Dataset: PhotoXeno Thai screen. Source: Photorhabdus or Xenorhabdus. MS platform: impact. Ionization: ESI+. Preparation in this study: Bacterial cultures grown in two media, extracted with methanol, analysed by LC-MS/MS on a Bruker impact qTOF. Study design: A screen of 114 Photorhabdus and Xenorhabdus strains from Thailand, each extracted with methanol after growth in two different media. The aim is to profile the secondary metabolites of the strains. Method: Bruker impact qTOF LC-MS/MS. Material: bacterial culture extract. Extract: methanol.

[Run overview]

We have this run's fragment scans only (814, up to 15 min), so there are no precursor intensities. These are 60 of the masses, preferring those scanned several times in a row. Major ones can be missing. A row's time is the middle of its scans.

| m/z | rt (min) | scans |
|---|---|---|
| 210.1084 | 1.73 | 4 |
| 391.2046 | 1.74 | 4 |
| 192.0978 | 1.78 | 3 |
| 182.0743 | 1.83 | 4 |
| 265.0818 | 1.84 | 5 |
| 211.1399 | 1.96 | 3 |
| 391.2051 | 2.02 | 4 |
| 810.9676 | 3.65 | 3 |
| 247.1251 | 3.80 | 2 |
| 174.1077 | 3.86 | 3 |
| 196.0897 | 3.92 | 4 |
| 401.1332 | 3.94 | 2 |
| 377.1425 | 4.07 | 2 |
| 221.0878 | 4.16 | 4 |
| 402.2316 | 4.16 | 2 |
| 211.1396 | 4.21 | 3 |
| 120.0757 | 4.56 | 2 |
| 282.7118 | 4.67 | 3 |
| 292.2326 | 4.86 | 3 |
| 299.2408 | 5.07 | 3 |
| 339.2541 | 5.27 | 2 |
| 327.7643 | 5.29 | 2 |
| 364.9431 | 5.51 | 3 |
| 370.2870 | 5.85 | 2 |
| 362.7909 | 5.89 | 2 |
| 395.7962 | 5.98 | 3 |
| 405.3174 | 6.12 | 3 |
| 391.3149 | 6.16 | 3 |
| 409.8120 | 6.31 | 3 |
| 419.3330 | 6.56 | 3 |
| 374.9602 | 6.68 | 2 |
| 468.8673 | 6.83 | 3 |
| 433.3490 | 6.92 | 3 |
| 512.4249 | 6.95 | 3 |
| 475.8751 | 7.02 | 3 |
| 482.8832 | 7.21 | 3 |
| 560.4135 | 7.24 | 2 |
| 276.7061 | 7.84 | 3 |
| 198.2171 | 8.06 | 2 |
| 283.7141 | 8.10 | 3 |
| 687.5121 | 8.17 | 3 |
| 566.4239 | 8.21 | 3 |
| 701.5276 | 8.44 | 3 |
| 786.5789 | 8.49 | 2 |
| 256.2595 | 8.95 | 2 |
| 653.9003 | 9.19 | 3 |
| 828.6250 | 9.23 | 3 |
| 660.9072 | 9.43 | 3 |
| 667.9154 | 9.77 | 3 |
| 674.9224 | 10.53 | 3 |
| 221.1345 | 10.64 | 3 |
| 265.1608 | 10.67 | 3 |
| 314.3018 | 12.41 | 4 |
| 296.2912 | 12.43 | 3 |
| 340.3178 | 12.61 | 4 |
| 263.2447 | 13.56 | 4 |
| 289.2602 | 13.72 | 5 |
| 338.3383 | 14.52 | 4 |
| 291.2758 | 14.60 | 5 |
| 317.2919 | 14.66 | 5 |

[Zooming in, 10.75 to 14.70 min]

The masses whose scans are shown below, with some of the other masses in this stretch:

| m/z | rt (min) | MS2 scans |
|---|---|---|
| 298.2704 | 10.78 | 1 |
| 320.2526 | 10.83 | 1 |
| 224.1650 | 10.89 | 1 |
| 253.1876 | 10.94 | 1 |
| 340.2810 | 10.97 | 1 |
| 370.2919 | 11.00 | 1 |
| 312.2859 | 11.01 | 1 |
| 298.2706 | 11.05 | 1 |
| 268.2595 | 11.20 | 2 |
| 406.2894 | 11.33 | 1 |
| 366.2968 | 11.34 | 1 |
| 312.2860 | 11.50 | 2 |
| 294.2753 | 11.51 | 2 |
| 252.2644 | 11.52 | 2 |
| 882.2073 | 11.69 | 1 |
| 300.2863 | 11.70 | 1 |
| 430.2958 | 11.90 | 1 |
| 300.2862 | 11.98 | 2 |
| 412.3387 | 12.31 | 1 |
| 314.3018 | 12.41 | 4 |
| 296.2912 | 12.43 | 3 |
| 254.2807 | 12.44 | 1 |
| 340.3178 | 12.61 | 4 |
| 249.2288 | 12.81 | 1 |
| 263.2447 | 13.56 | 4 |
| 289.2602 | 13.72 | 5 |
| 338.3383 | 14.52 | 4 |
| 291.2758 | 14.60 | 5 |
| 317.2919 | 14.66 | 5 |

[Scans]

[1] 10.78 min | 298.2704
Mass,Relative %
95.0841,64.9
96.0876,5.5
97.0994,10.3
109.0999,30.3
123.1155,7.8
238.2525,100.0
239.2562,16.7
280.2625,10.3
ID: Likely formula C18H35NO2 ([M+H]+, ion C18H36NO2+).
Chance of each structure for C18H35NO2 [M+H]+:
CC(=O)NCCCCCCCC=CCCCCCCCO (in silico) (0.12)
C=CCCCCCCCCCCCC(O)C(C)NC(C)=O (in silico) (0.03)
something else (0.85)
Peak assignments:
280.2625 C18H34NO+ loss of H2O
238.2525 C16H32N+ loss of C2H4O2
123.1155 C9H15+
109.0999 C8H13+
97.0994 C7H13+
95.0841 C7H11+

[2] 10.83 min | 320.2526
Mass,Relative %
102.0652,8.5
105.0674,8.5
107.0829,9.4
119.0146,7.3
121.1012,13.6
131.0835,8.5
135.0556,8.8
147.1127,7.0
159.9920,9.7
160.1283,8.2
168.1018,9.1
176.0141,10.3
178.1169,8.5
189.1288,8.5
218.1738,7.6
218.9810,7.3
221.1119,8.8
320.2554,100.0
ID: Appears at about the same time as scan 1, and together they fit one molecule, C18H35NO2, as [M+H]+ there and [M+Na]+ here. From this scan alone: Ion formula probably C20H34NO2+. A better scan would help confirm this.

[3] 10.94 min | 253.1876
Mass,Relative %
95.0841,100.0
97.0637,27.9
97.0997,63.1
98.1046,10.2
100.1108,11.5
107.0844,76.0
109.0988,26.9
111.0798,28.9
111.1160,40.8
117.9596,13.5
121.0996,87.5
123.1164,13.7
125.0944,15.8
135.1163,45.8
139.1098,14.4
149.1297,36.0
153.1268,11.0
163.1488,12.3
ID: Small ions: 111.1160 C8H15+, 100.1108 C6H14N+, 97.0997 C7H13+. Tentative formulas, best first: C14H25N2O2+, score 0.22.

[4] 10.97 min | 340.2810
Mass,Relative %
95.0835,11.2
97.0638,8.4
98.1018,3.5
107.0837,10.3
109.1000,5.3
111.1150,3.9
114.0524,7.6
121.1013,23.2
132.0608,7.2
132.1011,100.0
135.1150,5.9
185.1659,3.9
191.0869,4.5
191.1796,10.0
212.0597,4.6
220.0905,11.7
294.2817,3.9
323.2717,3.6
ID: Tentatively the lipid FA 14:1 amide of leucine (C20H37NO3, [M+H]+).
Peak assignments:
191.1796 C14H23+
135.1150 C10H15+
132.1011 C6H14NO2+
121.1013 C9H13+
114.0524 C5H8NO2+
109.1000 C8H13+
107.0837 C8H11+
97.0638 C6H9O+
95.0835 C7H11+

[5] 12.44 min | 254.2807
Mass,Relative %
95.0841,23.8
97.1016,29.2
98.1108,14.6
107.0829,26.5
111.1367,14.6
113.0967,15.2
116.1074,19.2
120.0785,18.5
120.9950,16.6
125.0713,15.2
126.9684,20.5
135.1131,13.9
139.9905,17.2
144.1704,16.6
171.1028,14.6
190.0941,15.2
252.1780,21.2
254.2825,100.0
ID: Ion formula probably C17H36N+. Possibly formed in the source. Much of the strong signal is not assigned to this ion.

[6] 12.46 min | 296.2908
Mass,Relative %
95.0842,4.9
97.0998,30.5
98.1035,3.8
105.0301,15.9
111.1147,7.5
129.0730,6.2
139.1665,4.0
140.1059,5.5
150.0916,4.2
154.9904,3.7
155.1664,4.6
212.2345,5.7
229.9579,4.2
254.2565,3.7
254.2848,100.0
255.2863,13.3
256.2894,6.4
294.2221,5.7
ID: Small ions: 111.1147 C8H15+, 97.0998 C7H13+. Tentative formulas, best first: C19H38NO+, score 0.43.

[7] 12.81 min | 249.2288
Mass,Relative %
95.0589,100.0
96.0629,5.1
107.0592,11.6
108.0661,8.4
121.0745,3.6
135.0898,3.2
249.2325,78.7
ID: Tentative formulas, best first: C16H29N2+, score 0.66. The first would be C16H28N2 as [M+H]+. Assuming C16H29N2+: assigned ions: 107.0592 C6H7N2+, 95.0589 C5H7N2+.

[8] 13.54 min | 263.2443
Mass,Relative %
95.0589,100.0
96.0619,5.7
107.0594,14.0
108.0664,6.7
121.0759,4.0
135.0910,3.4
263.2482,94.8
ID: Tentative formulas, best first: C17H31N2+, score 0.72. The first would be C17H30N2 as [M+H]+. Assuming C17H31N2+: assigned product ions: 107.0594 C6H7N2+, 95.0589 C5H7N2+.

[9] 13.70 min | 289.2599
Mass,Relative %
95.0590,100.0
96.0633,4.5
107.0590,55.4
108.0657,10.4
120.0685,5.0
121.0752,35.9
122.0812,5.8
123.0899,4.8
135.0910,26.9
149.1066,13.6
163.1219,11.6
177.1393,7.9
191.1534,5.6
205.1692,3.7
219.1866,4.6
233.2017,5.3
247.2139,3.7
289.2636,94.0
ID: Tentative formulas, best first: C19H33N2+, score 0.62. The first would be C19H32N2 as [M+H]+. Assuming C19H33N2+: fragment formulas: 233.2017 C15H25N2+, 219.1866 C14H23N2+, 191.1534 C12H19N2+, 177.1393 C11H17N2+, 163.1219 C10H15N2+, 149.1066 C9H13N2+, 135.0910 C8H11N2+, 123.0899 C7H11N2+, 121.0752 C7H9N2+, 107.0590 C6H7N2+, 95.0590 C5H7N2+.

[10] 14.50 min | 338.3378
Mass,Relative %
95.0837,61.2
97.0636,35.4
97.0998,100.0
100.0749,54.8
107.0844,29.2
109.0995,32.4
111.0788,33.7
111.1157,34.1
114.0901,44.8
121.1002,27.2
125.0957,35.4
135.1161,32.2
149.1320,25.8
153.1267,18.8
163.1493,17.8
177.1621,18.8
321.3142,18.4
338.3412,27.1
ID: Tentatively the lipid FA 22:1 amide (C22H43NO, [M+H]+).
Peak assignments:
338.3412 precursor
321.3142 C22H41O+ loss of NH3
177.1621 C13H21+
153.1267 C10H17O+
149.1320 C11H17+
135.1161 C10H15+
125.0957 C8H13O+
121.1002 C9H13+
114.0901 C6H12NO+
111.1157 C8H15+
111.0788 C7H11O+
109.0995 C8H13+
107.0844 C8H11+
100.0749 C5H10NO+
97.0998 C7H13+
97.0636 C6H9O+
95.0837 C7H11+

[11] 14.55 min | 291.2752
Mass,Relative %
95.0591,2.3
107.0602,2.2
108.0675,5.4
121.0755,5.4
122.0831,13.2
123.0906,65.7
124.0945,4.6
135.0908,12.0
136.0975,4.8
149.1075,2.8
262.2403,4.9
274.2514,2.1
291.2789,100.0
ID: Ion formula probably C19H35N2+.
Peak assignments:
291.2789 precursor
149.1075 C9H13N2+
135.0908 C8H11N2+
123.0906 C7H11N2+
121.0755 C7H9N2+

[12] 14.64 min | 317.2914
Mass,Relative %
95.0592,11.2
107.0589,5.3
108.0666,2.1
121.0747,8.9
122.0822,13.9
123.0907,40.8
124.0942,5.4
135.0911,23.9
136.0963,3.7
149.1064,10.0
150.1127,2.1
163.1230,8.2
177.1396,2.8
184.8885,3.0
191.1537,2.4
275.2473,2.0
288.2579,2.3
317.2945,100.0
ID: Ion formula probably C21H37N2+.
Peak assignments:
317.2945 precursor
275.2473 C18H31N2+ loss of C3H6
191.1537 C12H19N2+
177.1396 C11H17N2+
163.1230 C10H15N2+
149.1064 C9H13N2+
135.0911 C8H11N2+
123.0907 C7H11N2+
121.0747 C7H9N2+
107.0589 C6H7N2+
95.0592 C5H7N2+

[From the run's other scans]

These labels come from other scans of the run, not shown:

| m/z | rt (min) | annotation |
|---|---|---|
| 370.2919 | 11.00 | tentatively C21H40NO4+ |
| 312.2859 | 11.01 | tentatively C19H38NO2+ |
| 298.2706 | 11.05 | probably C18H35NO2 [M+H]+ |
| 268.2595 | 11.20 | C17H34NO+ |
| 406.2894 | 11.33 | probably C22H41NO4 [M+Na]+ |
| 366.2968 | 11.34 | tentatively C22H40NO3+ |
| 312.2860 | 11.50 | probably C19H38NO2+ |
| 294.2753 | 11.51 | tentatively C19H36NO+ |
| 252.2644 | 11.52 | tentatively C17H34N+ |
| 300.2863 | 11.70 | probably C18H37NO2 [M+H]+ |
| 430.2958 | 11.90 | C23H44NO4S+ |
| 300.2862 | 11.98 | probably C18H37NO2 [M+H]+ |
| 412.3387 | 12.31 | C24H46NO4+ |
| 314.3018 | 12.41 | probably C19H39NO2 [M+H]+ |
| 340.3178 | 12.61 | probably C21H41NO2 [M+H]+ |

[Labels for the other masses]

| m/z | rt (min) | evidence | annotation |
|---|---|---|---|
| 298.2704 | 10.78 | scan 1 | probably C18H35NO2 [M+H]+ |
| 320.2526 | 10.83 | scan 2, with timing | tentatively C20H34NO2+, though it may just be [M+Na]+ of the molecule that gives 298.2704 (C18H35NO2) |
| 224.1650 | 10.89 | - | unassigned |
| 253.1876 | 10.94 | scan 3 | unassigned |
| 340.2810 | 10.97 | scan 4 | tentatively FA 14:1 amide of leucine, C20H37NO3 [M+H]+ |
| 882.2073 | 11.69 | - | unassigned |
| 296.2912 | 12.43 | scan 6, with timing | probably [M+H-H2O]+ of the molecule that gives 314.3018 (C19H39NO2) |
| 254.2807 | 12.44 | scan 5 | tentatively C17H36N+ (the spectrum may be mixed) |
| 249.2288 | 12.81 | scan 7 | unassigned |
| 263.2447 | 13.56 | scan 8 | unassigned |
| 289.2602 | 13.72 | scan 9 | unassigned |
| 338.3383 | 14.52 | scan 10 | tentatively FA 22:1 amide, C22H43NO [M+H]+, usually a lab contaminant |
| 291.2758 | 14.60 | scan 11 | tentatively C19H35N2+ |
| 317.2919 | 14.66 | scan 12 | tentatively C21H37N2+ |

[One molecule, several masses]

- At 12.41 min, 2 masses probably come from one molecule, C19H39NO2: 314.3018 [M+H]+ and 296.2912 [M+H-H2O]+.